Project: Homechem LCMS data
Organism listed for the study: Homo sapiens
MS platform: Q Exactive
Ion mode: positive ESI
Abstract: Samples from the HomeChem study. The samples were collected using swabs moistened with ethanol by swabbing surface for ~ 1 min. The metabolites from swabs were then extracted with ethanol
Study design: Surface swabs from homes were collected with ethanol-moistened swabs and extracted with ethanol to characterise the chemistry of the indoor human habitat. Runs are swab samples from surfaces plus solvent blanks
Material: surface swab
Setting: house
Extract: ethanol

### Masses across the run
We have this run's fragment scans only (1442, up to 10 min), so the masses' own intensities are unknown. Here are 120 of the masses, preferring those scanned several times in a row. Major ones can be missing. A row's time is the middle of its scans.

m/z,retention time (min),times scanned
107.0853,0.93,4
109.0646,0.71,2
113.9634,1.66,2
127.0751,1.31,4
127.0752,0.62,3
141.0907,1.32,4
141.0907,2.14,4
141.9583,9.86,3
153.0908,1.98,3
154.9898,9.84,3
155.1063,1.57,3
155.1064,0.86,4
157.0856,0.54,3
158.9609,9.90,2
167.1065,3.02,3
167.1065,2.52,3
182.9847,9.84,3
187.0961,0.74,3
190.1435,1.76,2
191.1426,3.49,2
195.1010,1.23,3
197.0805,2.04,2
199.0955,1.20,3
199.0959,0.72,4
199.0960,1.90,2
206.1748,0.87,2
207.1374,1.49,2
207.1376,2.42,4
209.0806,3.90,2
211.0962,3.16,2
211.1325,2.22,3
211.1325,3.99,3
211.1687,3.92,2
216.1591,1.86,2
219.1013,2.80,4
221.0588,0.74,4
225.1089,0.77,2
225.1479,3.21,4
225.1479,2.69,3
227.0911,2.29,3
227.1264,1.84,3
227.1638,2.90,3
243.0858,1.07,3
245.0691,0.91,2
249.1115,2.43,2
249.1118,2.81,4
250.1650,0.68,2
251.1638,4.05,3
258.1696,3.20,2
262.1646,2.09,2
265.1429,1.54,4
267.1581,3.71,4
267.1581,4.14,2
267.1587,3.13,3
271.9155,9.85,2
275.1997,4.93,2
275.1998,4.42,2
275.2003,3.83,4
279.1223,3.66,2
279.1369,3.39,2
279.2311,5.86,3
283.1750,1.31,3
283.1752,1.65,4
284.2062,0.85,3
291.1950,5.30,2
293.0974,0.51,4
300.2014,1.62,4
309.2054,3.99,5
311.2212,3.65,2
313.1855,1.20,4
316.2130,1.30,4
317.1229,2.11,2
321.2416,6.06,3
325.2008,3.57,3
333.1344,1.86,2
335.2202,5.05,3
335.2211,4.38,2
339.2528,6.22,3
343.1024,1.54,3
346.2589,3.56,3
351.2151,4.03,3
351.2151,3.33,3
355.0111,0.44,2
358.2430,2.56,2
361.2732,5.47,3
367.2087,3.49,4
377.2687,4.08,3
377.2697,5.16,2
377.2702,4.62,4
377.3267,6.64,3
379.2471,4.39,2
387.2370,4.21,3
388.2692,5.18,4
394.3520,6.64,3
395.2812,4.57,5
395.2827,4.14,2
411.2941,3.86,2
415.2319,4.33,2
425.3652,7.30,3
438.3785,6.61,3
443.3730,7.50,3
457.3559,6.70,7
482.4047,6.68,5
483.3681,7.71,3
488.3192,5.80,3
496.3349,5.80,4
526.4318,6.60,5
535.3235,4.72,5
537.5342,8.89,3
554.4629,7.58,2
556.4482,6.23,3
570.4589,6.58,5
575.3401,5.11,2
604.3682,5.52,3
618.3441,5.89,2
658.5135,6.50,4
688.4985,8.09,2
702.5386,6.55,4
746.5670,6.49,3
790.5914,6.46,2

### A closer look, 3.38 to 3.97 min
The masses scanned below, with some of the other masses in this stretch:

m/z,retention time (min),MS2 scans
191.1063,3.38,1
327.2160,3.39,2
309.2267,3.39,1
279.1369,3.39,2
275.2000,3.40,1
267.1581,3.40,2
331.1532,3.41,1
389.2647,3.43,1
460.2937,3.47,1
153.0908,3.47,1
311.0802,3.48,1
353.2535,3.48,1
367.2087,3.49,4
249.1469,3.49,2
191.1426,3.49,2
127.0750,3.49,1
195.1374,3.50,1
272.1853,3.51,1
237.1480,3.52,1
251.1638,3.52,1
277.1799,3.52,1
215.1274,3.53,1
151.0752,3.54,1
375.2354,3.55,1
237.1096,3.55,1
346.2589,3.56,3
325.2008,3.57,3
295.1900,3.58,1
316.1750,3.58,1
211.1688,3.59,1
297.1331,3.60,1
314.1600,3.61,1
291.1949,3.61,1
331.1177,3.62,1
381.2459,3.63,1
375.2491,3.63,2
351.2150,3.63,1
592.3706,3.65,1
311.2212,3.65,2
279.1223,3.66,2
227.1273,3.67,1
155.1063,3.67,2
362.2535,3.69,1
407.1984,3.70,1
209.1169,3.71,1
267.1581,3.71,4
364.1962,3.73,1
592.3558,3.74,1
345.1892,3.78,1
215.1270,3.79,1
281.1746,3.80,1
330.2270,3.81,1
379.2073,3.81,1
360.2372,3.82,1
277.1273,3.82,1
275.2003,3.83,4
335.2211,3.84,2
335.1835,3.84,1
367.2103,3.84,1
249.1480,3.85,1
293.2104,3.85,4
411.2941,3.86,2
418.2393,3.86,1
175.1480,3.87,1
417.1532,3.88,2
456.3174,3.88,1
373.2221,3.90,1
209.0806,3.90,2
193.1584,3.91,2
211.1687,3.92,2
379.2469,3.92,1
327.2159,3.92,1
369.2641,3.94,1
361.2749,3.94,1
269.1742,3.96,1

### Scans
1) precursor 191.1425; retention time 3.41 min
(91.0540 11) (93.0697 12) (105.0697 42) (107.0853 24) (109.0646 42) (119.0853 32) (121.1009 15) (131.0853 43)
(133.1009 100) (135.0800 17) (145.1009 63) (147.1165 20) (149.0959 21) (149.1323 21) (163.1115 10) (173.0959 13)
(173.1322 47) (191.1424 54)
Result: The ion is C13H19O+. Estimated probability 1.00.
Peak formulas, by exact mass:
- 191.1424: precursor
- 173.1322: C13H17+ (loss of H2O)
- 163.1115: C11H15O+ (loss of C2H4)
- 149.1323: C11H17+ (loss of C2H2O)
- 149.0959: C10H13O+ (loss of C3H6)
- 147.1165: C11H15+ (loss of C2H4O)
- 145.1009: C11H13+ (loss of C2H6O)
- 135.0800: C9H11O+ (loss of C4H8)
- 133.1009: C10H13+ (loss of C3H6O)
- 131.0853: C10H11+ (loss of C3H8O)
- 121.1009: C9H13+ (loss of C4H6O)
- 119.0853: C9H11+ (loss of C4H8O)
- 109.0646: C7H9O+ (loss of C6H10)
- 107.0853: C8H11+ (loss of C5H8O)
- 105.0697: C8H9+ (loss of C5H10O)
- 93.0697: C7H9+ (loss of C6H10O)
- 91.0540: C7H7+

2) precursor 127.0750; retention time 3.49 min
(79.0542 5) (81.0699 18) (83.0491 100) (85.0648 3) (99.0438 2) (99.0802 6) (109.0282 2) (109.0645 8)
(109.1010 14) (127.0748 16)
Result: The ion is C7H11O2+. Estimated probability 1.00.
Peak formulas, by exact mass:
- 127.0748: precursor
- 109.0645: C7H9O+ (loss of H2O)
- 99.0802: C6H11O+ (loss of CO)
- 83.0491: C5H7O+ (loss of C2H4O)
- 81.0699: C6H9+ (loss of CH2O2)
- 79.0542: C6H7+ (loss of CH4O2)

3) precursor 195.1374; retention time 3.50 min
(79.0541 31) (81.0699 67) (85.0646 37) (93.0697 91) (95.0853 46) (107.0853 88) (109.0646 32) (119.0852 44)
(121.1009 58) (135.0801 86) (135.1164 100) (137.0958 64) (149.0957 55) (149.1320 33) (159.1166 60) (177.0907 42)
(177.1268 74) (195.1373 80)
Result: The ion is C12H19O2+. Estimated probability 1.00.
Peak formulas, by exact mass:
- 195.1373: precursor
- 177.1268: C12H17O+ (loss of H2O)
- 159.1166: C12H15+ (loss of 2 H2O)
- 149.1320: C11H17+ (loss of CH2O2)
- 149.0957: C10H13O+ (loss of C2H6O)
- 137.0958: C9H13O+ (loss of C3H6O)
- 135.1164: C10H15+ (loss of C2H4O2)
- 135.0801: C9H11O+ (loss of C3H8O)
- 121.1009: C9H13+ (loss of C3H6O2)
- 119.0852: C9H11+ (loss of C3H8O2)
- 109.0646: C7H9O+ (loss of C5H10O)
- 107.0853: C8H11+ (loss of C4H8O2)
- 95.0853: C7H11+
- 93.0697: C7H9+
- 85.0646: C5H9O+
- 81.0699: C6H9+
- 79.0541: C6H7+

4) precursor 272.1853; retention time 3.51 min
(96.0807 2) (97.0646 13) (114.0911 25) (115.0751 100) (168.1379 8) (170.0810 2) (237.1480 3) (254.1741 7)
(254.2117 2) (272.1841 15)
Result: The ion is C14H26NO4+. Estimated probability 0.97.
Peak formulas, by exact mass:
- 272.1841: precursor
- 254.1741: C14H24NO3+ (loss of H2O)
- 168.1379: C10H18NO+
- 115.0751: C6H11O2+
- 114.0911: C6H12NO+
- 97.0646: C6H9O+

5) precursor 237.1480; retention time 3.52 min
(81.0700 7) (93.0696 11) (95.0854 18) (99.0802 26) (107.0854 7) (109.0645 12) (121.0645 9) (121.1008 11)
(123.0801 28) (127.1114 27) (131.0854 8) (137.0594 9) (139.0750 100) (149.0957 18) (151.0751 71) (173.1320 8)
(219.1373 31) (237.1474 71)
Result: The ion is C14H21O3+. Estimated probability 1.00.
Peak formulas, by exact mass:
- 237.1474: precursor
- 219.1373: C14H19O2+ (loss of H2O)
- 173.1320: C13H17+ (loss of CH2O2 + H2O)
- 151.0751: C9H11O2+ (loss of C5H10O)
- 149.0957: C10H13O+ (loss of C4H8O2)
- 139.0750: C8H11O2+ (loss of C6H10O)
- 137.0594: C8H9O2+
- 131.0854: C10H11+
- 127.1114: C8H15O+
- 123.0801: C8H11O+
- 121.1008: C9H13+
- 121.0645: C8H9O+
- 109.0645: C7H9O+
- 107.0854: C8H11+
- 99.0802: C6H11O+
- 95.0854: C7H11+
- 93.0696: C7H9+
- 81.0700: C6H9+

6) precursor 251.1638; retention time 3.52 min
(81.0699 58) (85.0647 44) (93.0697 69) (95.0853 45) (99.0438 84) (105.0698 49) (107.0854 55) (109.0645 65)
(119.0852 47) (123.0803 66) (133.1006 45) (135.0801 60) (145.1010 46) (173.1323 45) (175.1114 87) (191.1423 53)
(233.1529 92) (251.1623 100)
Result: C15H23O3+; most likely C15H22O3 as [M+H]+. No structure assigned. Estimated probability 0.80.
Peak formulas, by exact mass:
- 251.1623: precursor
- 233.1529: C15H21O2+ (loss of H2O)
- 191.1423: C13H19O+ (loss of C2H4O2)
- 175.1114: C12H15O+ (loss of C3H8O2)
- 173.1323: C13H17+ (loss of C2H6O3)
- 145.1010: C11H13+
- 135.0801: C9H11O+
- 133.1006: C10H13+
- 123.0803: C8H11O+
- 119.0852: C9H11+
- 109.0645: C7H9O+
- 107.0854: C8H11+
- 105.0698: C8H9+
- 99.0438: C5H7O2+
- 95.0853: C7H11+
- 93.0697: C7H9+
- 85.0647: C5H9O+
- 81.0699: C6H9+

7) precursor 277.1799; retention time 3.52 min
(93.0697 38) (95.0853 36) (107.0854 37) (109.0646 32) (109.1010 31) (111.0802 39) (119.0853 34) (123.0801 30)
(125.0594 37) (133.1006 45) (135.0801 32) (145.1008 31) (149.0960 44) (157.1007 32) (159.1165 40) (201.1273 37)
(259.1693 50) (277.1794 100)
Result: The ion is C17H25O3+. Estimated probability 1.00.
Peak formulas, by exact mass:
- 277.1794: precursor
- 259.1693: C17H23O2+ (loss of H2O)
- 201.1273: C14H17O+ (loss of C3H8O2)
- 159.1165: C12H15+
- 157.1007: C12H13+
- 149.0960: C10H13O+
- 145.1008: C11H13+
- 135.0801: C9H11O+
- 133.1006: C10H13+
- 125.0594: C7H9O2+
- 123.0801: C8H11O+
- 119.0853: C9H11+
- 111.0802: C7H11O+
- 109.1010: C8H13+
- 109.0646: C7H9O+
- 107.0854: C8H11+
- 95.0853: C7H11+
- 93.0697: C7H9+

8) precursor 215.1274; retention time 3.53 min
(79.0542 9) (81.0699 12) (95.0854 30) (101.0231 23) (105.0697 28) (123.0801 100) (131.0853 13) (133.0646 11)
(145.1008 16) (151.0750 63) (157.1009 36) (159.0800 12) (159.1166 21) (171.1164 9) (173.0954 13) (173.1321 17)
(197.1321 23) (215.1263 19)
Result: C11H19O4+; most likely C11H18O4 as [M+H]+. No structure assigned. Estimated probability 0.93.
Peak formulas, by exact mass:
- 215.1263: precursor
- 151.0750: C9H11O2+
- 133.0646: C9H9O+
- 131.0853: C10H11+
- 123.0801: C8H11O+ (loss of C3H8O3)
- 105.0697: C8H9+
- 101.0231: C4H5O3+
- 95.0854: C7H11+
- 81.0699: C6H9+
- 79.0542: C6H7+

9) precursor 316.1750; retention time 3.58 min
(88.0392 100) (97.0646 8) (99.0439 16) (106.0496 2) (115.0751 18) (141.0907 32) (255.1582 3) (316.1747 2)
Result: The ion is best explained as C15H26NO6+.
Peak formulas, by exact mass:
- 316.1747: precursor
- 141.0907: C8H13O2+
- 115.0751: C6H11O2+
- 99.0439: C5H7O2+
- 97.0646: C6H9O+
- 88.0392: C3H6NO2+

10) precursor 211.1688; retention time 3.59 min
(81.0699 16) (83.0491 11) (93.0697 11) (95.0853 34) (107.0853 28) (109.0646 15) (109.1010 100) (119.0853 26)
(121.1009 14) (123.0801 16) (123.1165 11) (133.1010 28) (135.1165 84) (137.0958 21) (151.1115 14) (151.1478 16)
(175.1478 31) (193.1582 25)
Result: The ion is C13H23O2+. Estimated probability 1.00.
Peak formulas, by exact mass:
- 193.1582: C13H21O+ (loss of H2O)
- 175.1478: C13H19+ (loss of 2 H2O)
- 151.1478: C11H19+ (loss of C2H4O2)
- 151.1115: C10H15O+ (loss of C3H8O)
- 137.0958: C9H13O+ (loss of C4H10O)
- 135.1165: C10H15+ (loss of C3H8O2)
- 133.1010: C10H13+
- 123.1165: C9H15+ (loss of C4H8O2)
- 123.0801: C8H11O+ (loss of C5H12O)
- 121.1009: C9H13+ (loss of C4H10O2)
- 109.1010: C8H13+
- 109.0646: C7H9O+
- 107.0853: C8H11+
- 95.0853: C7H11+
- 93.0697: C7H9+
- 83.0491: C5H7O+
- 81.0699: C6H9+

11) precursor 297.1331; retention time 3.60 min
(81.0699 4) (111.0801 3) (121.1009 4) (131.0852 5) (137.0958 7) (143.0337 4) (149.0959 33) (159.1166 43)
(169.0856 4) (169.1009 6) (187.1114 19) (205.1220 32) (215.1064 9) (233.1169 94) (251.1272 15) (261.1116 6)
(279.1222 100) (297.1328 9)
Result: The ion is C15H21O6+. Estimated probability 0.96.
Peak formulas, by exact mass:
- 297.1328: precursor
- 279.1222: C15H19O5+ (loss of H2O)
- 261.1116: C15H17O4+ (loss of 2 H2O)
- 251.1272: C14H19O4+ (loss of CH2O2)
- 233.1169: C14H17O3+ (loss of CH2O2 + H2O)
- 215.1064: C14H15O2+
- 205.1220: C13H17O2+ (loss of C2H4O4)
- 187.1114: C13H15O+
- 169.1009: C13H13+
- 169.0856: C9H13O3+
- 159.1166: C12H15+
- 149.0959: C10H13O+
- 137.0958: C9H13O+
- 131.0852: C10H11+
- 121.1009: C9H13+

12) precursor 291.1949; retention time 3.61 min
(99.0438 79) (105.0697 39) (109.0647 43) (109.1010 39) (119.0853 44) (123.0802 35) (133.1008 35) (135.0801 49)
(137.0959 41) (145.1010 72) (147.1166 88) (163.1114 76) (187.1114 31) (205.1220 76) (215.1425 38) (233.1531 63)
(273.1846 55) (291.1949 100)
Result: The ion is C18H27O3+. Estimated probability 1.00.
Peak formulas, by exact mass:
- 291.1949: precursor
- 273.1846: C18H25O2+ (loss of H2O)
- 233.1531: C15H21O2+ (loss of C3H6O)
- 215.1425: C15H19O+ (loss of C3H8O2)
- 205.1220: C13H17O2+ (loss of C5H10O)
- 187.1114: C13H15O+
- 163.1114: C11H15O+
- 147.1166: C11H15+
- 145.1010: C11H13+
- 137.0959: C9H13O+
- 135.0801: C9H11O+
- 133.1008: C10H13+
- 123.0802: C8H11O+
- 119.0853: C9H11+
- 109.1010: C8H13+
- 109.0647: C7H9O+
- 105.0697: C8H9+
- 99.0438: C5H7O2+

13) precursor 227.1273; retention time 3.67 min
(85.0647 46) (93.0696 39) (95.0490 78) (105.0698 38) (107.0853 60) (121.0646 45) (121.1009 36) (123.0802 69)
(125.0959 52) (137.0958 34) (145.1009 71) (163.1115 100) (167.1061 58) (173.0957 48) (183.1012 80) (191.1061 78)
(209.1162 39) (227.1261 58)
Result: The ion is C12H19O4+. Estimated probability 1.00.
Peak formulas, by exact mass:
- 227.1261: precursor
- 209.1162: C12H17O3+ (loss of H2O)
- 191.1061: C12H15O2+ (loss of 2 H2O)
- 183.1012: C10H15O3+ (loss of C2H4O)
- 173.0957: C12H13O+ (loss of 3 H2O)
- 167.1061: C10H15O2+ (loss of C2H4O2)
- 163.1115: C11H15O+ (loss of CH2O2 + H2O)
- 145.1009: C11H13+
- 137.0958: C9H13O+ (loss of C3H6O3)
- 123.0802: C8H11O+
- 121.1009: C9H13+
- 121.0646: C8H9O+
- 107.0853: C8H11+
- 105.0698: C8H9+
- 95.0490: C6H7O+
- 93.0696: C7H9+
- 85.0647: C5H9O+

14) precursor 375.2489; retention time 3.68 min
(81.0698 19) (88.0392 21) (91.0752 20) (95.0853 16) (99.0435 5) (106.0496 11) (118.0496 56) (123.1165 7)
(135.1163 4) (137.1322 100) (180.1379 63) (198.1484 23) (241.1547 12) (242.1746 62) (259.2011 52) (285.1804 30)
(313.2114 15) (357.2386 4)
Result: C18H35N2O6+; most likely C18H34N2O6 as [M+H]+. No structure assigned. Estimated probability 0.93.
Peak formulas, by exact mass:
- 357.2386: C18H33N2O5+ (loss of H2O)
- 313.2114: C16H29N2O4+ (loss of C2H6O2)
- 285.1804: C14H25N2O4+ (loss of C4H10O2)
- 259.2011: C13H27N2O3+
- 242.1746: C13H24NO3+
- 241.1547: C12H21N2O3+
- 198.1484: C11H20NO2+
- 180.1379: C11H18NO+
- 137.1322: C10H17+
- 123.1165: C9H15+
- 118.0496: C4H8NO3+
- 106.0496: C3H8NO3+
- 99.0435: C5H7O2+
- 95.0853: C7H11+
- 91.0752: C4H11O2+
- 88.0392: C3H6NO2+
- 81.0698: C6H9+

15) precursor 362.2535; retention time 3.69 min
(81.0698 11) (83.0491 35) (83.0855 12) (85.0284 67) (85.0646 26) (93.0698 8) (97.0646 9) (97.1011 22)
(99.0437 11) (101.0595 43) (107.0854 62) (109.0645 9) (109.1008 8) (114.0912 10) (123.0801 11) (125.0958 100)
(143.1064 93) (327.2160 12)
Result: C18H36NO6+; most likely C18H32O6 as [M+NH4]+. No structure assigned. Estimated probability 0.98.
Peak formulas, by exact mass:
- 327.2160: C18H31O5+ (loss of H2O + NH3)
- 143.1064: C8H15O2+
- 123.0801: C8H11O+
- 109.1008: C8H13+
- 109.0645: C7H9O+
- 107.0854: C8H11+
- 101.0595: C5H9O2+
- 99.0437: C5H7O2+
- 97.1011: C7H13+
- 97.0646: C6H9O+
- 93.0698: C7H9+
- 85.0646: C5H9O+
- 85.0284: C4H5O2+
- 83.0855: C6H11+
- 83.0491: C5H7O+
- 81.0698: C6H9+

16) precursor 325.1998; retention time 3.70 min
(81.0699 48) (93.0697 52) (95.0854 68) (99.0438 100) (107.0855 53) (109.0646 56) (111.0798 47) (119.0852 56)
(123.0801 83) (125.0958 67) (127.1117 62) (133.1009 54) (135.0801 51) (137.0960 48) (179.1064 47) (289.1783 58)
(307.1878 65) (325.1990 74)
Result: The ion is C18H29O5+. Estimated probability 0.92.
Peak formulas, by exact mass:
- 325.1990: precursor
- 289.1783: C18H25O3+ (loss of 2 H2O)
- 179.1064: C11H15O2+
- 137.0960: C9H13O+
- 135.0801: C9H11O+
- 133.1009: C10H13+
- 127.1117: C8H15O+
- 123.0801: C8H11O+
- 119.0852: C9H11+
- 111.0798: C7H11O+
- 109.0646: C7H9O+
- 107.0855: C8H11+
- 99.0438: C5H7O2+
- 95.0854: C7H11+
- 93.0697: C7H9+
- 81.0699: C6H9+

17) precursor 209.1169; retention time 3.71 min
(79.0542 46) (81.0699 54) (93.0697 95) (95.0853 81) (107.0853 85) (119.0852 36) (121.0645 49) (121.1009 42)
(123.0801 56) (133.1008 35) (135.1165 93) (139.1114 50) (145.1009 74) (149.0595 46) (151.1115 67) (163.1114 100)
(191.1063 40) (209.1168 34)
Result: The ion is C12H17O3+. Estimated probability 1.00.
Peak formulas, by exact mass:
- 209.1168: precursor
- 191.1063: C12H15O2+ (loss of H2O)
- 163.1114: C11H15O+ (loss of CH2O2)
- 151.1115: C10H15O+ (loss of C2H2O2)
- 149.0595: C9H9O2+ (loss of C3H8O)
- 145.1009: C11H13+ (loss of CH2O2 + H2O)
- 139.1114: C9H15O+ (loss of C3H2O2)
- 135.1165: C10H15+ (loss of C2H2O3)
- 133.1008: C10H13+ (loss of C2H4O3)
- 123.0801: C8H11O+ (loss of C4H6O2)
- 121.1009: C9H13+ (loss of C3H4O3)
- 121.0645: C8H9O+ (loss of C4H8O2)
- 119.0852: C9H11+ (loss of C3H6O3)
- 107.0853: C8H11+
- 95.0853: C7H11+
- 93.0697: C7H9+
- 81.0699: C6H9+
- 79.0542: C6H7+

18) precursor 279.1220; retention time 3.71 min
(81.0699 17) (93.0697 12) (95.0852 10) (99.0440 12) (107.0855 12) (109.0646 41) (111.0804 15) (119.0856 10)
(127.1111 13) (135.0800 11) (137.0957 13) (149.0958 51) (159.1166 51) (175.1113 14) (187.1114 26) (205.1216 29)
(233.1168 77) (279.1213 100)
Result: The ion is C15H19O5+. Estimated probability 1.00.
Peak formulas, by exact mass:
- 279.1213: precursor
- 233.1168: C14H17O3+ (loss of CH2O2)
- 205.1216: C13H17O2+ (loss of C2H2O3)
- 187.1114: C13H15O+ (loss of C2H4O4)
- 175.1113: C12H15O+
- 159.1166: C12H15+
- 149.0958: C10H13O+
- 137.0957: C9H13O+
- 135.0800: C9H11O+
- 127.1111: C8H15O+
- 119.0856: C9H11+
- 111.0804: C7H11O+
- 109.0646: C7H9O+
- 107.0855: C8H11+
- 99.0440: C5H7O2+
- 95.0852: C7H11+
- 93.0697: C7H9+
- 81.0699: C6H9+

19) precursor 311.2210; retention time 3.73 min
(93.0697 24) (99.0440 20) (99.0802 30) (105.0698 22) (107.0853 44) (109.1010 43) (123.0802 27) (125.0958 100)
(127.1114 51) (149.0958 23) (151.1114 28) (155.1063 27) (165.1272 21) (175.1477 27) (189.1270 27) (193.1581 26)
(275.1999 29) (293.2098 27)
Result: The ion is C18H31O4+. Estimated probability 1.00.
Peak formulas, by exact mass:
- 293.2098: C18H29O3+ (loss of H2O)
- 275.1999: C18H27O2+ (loss of 2 H2O)
- 193.1581: C13H21O+
- 175.1477: C13H19+
- 165.1272: C11H17O+
- 155.1063: C9H15O2+
- 151.1114: C10H15O+
- 149.0958: C10H13O+
- 127.1114: C8H15O+
- 123.0802: C8H11O+
- 109.1010: C8H13+
- 107.0853: C8H11+
- 105.0698: C8H9+
- 99.0802: C6H11O+
- 99.0440: C5H7O2+
- 93.0697: C7H9+

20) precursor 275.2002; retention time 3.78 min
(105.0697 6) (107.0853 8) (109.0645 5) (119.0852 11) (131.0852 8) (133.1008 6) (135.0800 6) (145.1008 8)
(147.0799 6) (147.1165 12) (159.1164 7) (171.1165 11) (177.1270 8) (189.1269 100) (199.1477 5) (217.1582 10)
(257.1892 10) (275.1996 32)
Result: The ion is C18H27O2+. Estimated probability 1.00.
Peak formulas, by exact mass:
- 275.1996: precursor
- 257.1892: C18H25O+ (loss of H2O)
- 217.1582: C15H21O+ (loss of C3H6O)
- 199.1477: C15H19+ (loss of C3H8O2)
- 189.1269: C13H17O+ (loss of C5H10O)
- 177.1270: C12H17O+ (loss of C6H10O)
- 171.1165: C13H15+
- 159.1164: C12H15+
- 147.1165: C11H15+
- 147.0799: C10H11O+
- 145.1008: C11H13+
- 135.0800: C9H11O+
- 133.1008: C10H13+
- 131.0852: C10H11+
- 119.0852: C9H11+
- 109.0645: C7H9O+
- 107.0853: C8H11+
- 105.0697: C8H9+

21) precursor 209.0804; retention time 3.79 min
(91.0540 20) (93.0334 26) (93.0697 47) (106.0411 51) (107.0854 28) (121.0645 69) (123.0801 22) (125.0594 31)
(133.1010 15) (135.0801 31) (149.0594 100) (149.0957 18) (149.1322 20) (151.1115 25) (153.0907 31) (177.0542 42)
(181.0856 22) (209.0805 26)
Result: The ion is C11H13O4+. Estimated probability 1.00.
Peak formulas, by exact mass:
- 209.0805: precursor
- 181.0856: C10H13O3+ (loss of CO)
- 177.0542: C10H9O3+ (loss of CH4O)
- 153.0907: C9H13O2+ (loss of C2O2)
- 149.0594: C9H9O2+ (loss of C2H4O2)
- 135.0801: C9H11O+ (loss of C2H2O3)
- 125.0594: C7H9O2+ (loss of C4H4O2)
- 123.0801: C8H11O+ (loss of C3H2O3)
- 121.0645: C8H9O+ (loss of C3H4O3)
- 107.0854: C8H11+
- 106.0411: C7H6O+•
- 93.0697: C7H9+
- 93.0334: C6H5O+
- 91.0540: C7H7+

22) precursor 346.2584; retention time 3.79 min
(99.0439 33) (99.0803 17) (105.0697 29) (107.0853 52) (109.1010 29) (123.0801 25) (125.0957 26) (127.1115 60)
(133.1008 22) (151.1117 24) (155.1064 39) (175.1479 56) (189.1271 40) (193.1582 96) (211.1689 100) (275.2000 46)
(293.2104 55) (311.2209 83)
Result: C18H36NO5+; most likely C18H32O5 as [M+NH4]+. No structure assigned. Estimated probability 0.91.
Peak formulas, by exact mass:
- 311.2209: C18H31O4+ (loss of H2O + NH3)
- 293.2104: C18H29O3+ (loss of 2 H2O + NH3)
- 275.2000: C18H27O2+
- 211.1689: C13H23O2+
- 189.1271: C13H17O+
- 175.1479: C13H19+
- 155.1064: C9H15O2+
- 151.1117: C10H15O+
- 133.1008: C10H13+
- 127.1115: C8H15O+
- 123.0801: C8H11O+
- 109.1010: C8H13+
- 107.0853: C8H11+
- 105.0697: C8H9+
- 99.0803: C6H11O+
- 99.0439: C5H7O2+

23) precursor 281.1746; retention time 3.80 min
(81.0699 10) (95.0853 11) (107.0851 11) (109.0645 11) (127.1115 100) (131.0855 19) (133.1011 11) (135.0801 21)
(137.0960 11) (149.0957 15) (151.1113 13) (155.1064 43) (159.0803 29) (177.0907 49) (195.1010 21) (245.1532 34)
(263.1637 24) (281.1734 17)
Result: The ion is C16H25O4+. Estimated probability 0.99.
Peak formulas, by exact mass:
- 281.1734: precursor
- 263.1637: C16H23O3+ (loss of H2O)
- 245.1532: C16H21O2+ (loss of 2 H2O)
- 195.1010: C11H15O3+ (loss of C5H10O)
- 177.0907: C11H13O2+
- 155.1064: C9H15O2+
- 151.1113: C10H15O+
- 149.0957: C10H13O+
- 137.0960: C9H13O+
- 135.0801: C9H11O+
- 133.1011: C10H13+
- 131.0855: C10H11+
- 127.1115: C8H15O+
- 109.0645: C7H9O+
- 107.0851: C8H11+
- 95.0853: C7H11+
- 81.0699: C6H9+

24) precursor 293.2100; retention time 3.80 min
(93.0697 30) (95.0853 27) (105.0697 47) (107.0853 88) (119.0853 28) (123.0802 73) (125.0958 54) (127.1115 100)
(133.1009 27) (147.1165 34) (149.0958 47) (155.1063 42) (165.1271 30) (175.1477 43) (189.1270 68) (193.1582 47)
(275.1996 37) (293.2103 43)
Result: The ion is C18H29O3+. Estimated probability 1.00.
Peak formulas, by exact mass:
- 293.2103: precursor
- 275.1996: C18H27O2+ (loss of H2O)
- 193.1582: C13H21O+
- 189.1270: C13H17O+
- 175.1477: C13H19+
- 165.1271: C11H17O+
- 155.1063: C9H15O2+
- 149.0958: C10H13O+
- 147.1165: C11H15+
- 133.1009: C10H13+
- 127.1115: C8H15O+
- 123.0802: C8H11O+
- 119.0853: C9H11+
- 107.0853: C8H11+
- 105.0697: C8H9+
- 95.0853: C7H11+
- 93.0697: C7H9+

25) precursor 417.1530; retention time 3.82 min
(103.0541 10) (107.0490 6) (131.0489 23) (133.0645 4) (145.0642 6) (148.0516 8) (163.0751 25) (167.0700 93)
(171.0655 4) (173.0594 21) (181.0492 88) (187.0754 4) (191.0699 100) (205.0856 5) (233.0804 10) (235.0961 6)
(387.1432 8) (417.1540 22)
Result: The ion is C22H25O8+. Estimated probability 1.00. Likely class: Furanoid lignans.
Peak formulas, by exact mass:
- 417.1540: precursor
- 387.1432: C21H23O7+ (loss of CH2O)
- 235.0961: C13H15O4+
- 233.0804: C13H13O4+
- 205.0856: C12H13O3+
- 191.0699: C11H11O3+
- 181.0492: C9H9O4+
- 173.0594: C11H9O2+
- 167.0700: C9H11O3+
- 163.0751: C10H11O2+
- 145.0642: C10H9O+
- 131.0489: C9H7O+
- 107.0490: C7H7O+
- 103.0541: C8H7+

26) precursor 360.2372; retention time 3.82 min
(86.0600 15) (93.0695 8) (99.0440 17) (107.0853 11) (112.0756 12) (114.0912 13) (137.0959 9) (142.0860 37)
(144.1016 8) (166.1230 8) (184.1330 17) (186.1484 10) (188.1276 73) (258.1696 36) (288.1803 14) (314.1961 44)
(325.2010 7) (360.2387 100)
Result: Ion formula probably C18H34NO6+. Estimated probability 0.76.
Peak formulas, by exact mass:
- 360.2387: precursor
- 325.2010: C18H29O5+ (loss of H2O + NH3)
- 314.1961: C16H28NO5+ (loss of C2H6O)
- 288.1803: C14H26NO5+ (loss of C4H8O)
- 258.1696: C13H24NO4+
- 188.1276: C9H18NO3+
- 186.1484: C10H20NO2+
- 184.1330: C10H18NO2+
- 166.1230: C10H16NO+
- 144.1016: C7H14NO2+
- 142.0860: C7H12NO2+
- 137.0959: C9H13O+
- 114.0912: C6H12NO+
- 112.0756: C6H10NO+
- 107.0853: C8H11+
- 99.0440: C5H7O2+
- 93.0695: C7H9+
- 86.0600: C4H8NO+

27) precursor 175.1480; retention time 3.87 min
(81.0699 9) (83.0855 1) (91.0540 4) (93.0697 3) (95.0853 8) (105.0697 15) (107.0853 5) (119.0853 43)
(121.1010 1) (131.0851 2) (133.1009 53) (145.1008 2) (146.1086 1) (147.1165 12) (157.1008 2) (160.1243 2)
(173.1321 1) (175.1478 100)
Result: The ion is C13H19+. Estimated probability 1.00.
Peak formulas, by exact mass:
- 175.1478: precursor
- 147.1165: C11H15+ (loss of C2H4)
- 133.1009: C10H13+ (loss of C3H6)
- 131.0851: C10H11+ (loss of C3H8)
- 119.0853: C9H11+ (loss of C4H8)
- 107.0853: C8H11+ (loss of C5H8)
- 105.0697: C8H9+ (loss of C5H10)
- 95.0853: C7H11+ (loss of C6H8)
- 93.0697: C7H9+ (loss of C6H10)
- 91.0540: C7H7+ (loss of C6H12)
- 81.0699: C6H9+ (loss of C7H10)
Ranked candidates for C13H20O [M+H-H2O]+:
- 2,5,5-trimethyl-1,3,6,7-tetrahydronaphthalen-2-ol, CC1(O)CC=C2C(=CCCC2(C)C)C1 0.12
- CC1=CC2=CC(O)CC(C)(C)C2CC1 (in silico) 0.03
- other 0.85

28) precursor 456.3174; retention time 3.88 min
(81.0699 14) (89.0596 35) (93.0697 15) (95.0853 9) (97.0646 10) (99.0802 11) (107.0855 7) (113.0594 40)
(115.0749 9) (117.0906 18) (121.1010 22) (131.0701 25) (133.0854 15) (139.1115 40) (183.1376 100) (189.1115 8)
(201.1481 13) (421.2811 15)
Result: C21H46NO9+; most likely C21H42O9 as [M+NH4]+. No structure assigned. Estimated probability 0.95.
Peak formulas, by exact mass:
- 201.1481: C11H21O3+
- 189.1115: C9H17O4+
- 183.1376: C11H19O2+
- 139.1115: C9H15O+
- 133.0854: C6H13O3+
- 131.0701: C6H11O3+
- 121.1010: C9H13+
- 117.0906: C6H13O2+
- 115.0749: C6H11O2+
- 113.0594: C6H9O2+
- 107.0855: C8H11+
- 99.0802: C6H11O+
- 97.0646: C6H9O+
- 95.0853: C7H11+
- 93.0697: C7H9+
- 89.0596: C4H9O2+
- 81.0699: C6H9+
Ranked candidates for C21H42O9 [M+NH4]+:
- O=C(CCCCCCCCO)OCCOCCOCCOCCOCCOCCO (in silico) 0.07
- O=C(O)CCCCCCCCOCCOCCOCCOCCOCCOCCO (in silico) 0.03
- other 0.90

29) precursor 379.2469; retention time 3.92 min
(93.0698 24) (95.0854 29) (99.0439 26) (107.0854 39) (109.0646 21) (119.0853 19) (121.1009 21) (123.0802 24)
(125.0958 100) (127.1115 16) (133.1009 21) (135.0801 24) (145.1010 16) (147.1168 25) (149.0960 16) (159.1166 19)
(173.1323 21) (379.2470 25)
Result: The ion is C22H35O5+. Estimated probability 0.99.
Peak formulas, by exact mass:
- 379.2470: precursor
- 173.1323: C13H17+
- 159.1166: C12H15+
- 149.0960: C10H13O+
- 147.1168: C11H15+
- 145.1010: C11H13+
- 135.0801: C9H11O+
- 133.1009: C10H13+
- 127.1115: C8H15O+
- 123.0802: C8H11O+
- 121.1009: C9H13+
- 119.0853: C9H11+
- 109.0646: C7H9O+
- 107.0854: C8H11+
- 99.0439: C5H7O2+
- 95.0854: C7H11+
- 93.0698: C7H9+

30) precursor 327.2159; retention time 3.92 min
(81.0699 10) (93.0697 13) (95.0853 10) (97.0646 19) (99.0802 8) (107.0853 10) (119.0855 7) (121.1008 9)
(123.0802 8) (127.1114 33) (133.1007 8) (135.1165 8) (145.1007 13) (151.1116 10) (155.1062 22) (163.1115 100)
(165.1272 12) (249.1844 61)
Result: The ion is C18H31O5+. Estimated probability 0.98.
Peak formulas, by exact mass:
- 249.1844: C16H25O2+ (loss of C2H6O3)
- 165.1272: C11H17O+
- 163.1115: C11H15O+
- 155.1062: C9H15O2+
- 151.1116: C10H15O+
- 145.1007: C11H13+
- 135.1165: C10H15+
- 133.1007: C10H13+
- 127.1114: C8H15O+
- 123.0802: C8H11O+
- 121.1008: C9H13+
- 119.0855: C9H11+
- 107.0853: C8H11+
- 99.0802: C6H11O+
- 97.0646: C6H9O+
- 95.0853: C7H11+
- 93.0697: C7H9+
- 81.0699: C6H9+

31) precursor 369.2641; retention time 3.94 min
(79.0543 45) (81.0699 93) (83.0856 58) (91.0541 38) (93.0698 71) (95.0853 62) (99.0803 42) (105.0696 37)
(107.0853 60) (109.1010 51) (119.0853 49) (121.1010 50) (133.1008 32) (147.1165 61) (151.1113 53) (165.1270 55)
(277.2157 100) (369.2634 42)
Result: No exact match. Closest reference: MG 18:3 ([M+H]+ 353.2686), shifted by +15.9949 (+O). Likely C21H36O5, observed as [M+H]+. The formula is firmer than the structure.
Peak formulas, by exact mass:
- 369.2634: precursor
- 277.2157: C18H29O2+ (loss of C3H8O3)
- 165.1270: C11H17O+
- 151.1113: C10H15O+
- 147.1165: C11H15+
- 133.1008: C10H13+
- 121.1010: C9H13+
- 119.0853: C9H11+
- 109.1010: C8H13+
- 107.0853: C8H11+
- 105.0696: C8H9+
- 99.0803: C6H11O+
- 95.0853: C7H11+
- 93.0698: C7H9+
- 91.0541: C7H7+
- 83.0856: C6H11+
- 81.0699: C6H9+
- 79.0543: C6H7+

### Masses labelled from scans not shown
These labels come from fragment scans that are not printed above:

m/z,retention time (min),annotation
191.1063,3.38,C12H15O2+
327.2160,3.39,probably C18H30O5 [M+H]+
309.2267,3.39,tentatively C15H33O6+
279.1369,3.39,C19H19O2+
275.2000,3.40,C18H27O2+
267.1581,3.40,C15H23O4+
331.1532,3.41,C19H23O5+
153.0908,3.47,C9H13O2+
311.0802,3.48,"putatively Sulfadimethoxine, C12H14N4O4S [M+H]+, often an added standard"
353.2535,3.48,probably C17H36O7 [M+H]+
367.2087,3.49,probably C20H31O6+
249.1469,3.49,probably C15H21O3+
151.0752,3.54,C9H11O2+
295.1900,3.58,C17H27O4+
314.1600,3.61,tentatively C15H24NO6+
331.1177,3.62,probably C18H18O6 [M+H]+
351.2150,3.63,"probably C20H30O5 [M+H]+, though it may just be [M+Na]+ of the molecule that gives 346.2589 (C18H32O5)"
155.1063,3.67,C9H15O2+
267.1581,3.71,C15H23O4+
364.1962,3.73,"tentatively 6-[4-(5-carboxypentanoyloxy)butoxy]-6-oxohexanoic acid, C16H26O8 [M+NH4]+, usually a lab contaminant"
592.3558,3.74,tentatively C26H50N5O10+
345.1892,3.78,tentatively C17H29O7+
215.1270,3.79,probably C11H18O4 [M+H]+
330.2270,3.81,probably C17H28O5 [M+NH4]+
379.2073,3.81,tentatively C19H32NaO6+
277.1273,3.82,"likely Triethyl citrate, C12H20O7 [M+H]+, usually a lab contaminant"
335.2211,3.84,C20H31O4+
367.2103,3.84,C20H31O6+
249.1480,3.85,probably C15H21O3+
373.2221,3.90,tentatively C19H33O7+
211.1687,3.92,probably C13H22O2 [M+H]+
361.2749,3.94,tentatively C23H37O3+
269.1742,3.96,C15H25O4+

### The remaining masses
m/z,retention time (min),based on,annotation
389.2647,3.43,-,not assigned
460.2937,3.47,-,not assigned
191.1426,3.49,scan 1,C13H19O+
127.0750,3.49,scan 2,C7H11O2+
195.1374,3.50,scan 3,C12H19O2+
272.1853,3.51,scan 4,C14H26NO4+
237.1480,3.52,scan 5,C14H21O3+
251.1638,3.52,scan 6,probably C15H22O3 [M+H]+
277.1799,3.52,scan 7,C17H25O3+
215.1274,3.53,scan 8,probably C11H18O4 [M+H]+
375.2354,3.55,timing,probably [M+Na]+ of the molecule that gives 353.2535 (C17H36O7)
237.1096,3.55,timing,probably [M+Na]+ of the molecule that gives 215.1274 (C11H18O4)
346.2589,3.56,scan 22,probably C18H32O5 [M+NH4]+
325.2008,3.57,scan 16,C18H29O5+
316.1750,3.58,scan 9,C15H26NO6+
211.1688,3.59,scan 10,C13H23O2+
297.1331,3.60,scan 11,C15H21O6+
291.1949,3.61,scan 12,C18H27O3+
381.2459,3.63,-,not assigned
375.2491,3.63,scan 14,probably C18H34N2O6 [M+H]+
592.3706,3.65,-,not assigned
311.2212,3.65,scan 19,C18H31O4+
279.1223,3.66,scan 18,C15H19O5+
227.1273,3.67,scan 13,C12H19O4+
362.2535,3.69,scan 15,probably C18H32O6 [M+NH4]+
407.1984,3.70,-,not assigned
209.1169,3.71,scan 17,C12H17O3+
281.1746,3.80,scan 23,C16H25O4+
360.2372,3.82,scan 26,tentatively C18H34NO6+
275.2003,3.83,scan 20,C18H27O2+
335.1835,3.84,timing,probably [M+Na]+ of the molecule that gives 330.2270 (C17H28O5)
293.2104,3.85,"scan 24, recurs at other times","C18H29O3+ (perhaps background, or a peak's tail)"
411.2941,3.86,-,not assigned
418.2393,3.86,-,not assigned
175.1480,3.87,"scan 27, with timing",probably [M+H-2H2O]+ of the molecule that gives 211.1687 (C13H22O2)
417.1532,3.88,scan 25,C22H25O8+
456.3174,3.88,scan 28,probably C21H42O9 [M+NH4]+
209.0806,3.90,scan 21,C11H13O4+
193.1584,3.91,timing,probably [M+H-H2O]+ of the molecule that gives 211.1687 (C13H22O2)
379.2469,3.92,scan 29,C22H35O5+
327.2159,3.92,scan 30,C18H31O5+
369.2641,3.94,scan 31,probably C21H36O5 [M+H]+

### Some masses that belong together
- At 3.48 min, 2 masses probably come from one molecule, C17H36O7: 353.2535 [M+H]+ and 375.2354 [M+Na]+.
- At 3.53 min, 2 masses probably come from one molecule, C11H18O4: 215.1274 [M+H]+ and 237.1096 [M+Na]+.
- At 3.81 min, 2 masses probably come from one molecule, C17H28O5: 330.2270 [M+NH4]+ and 335.1835 [M+Na]+.
- At 3.92 min, 3 masses probably come from one molecule, C13H22O2: 211.1687 [M+H]+, 193.1584 [M+H-H2O]+ and 175.1480 [M+H-2H2O]+.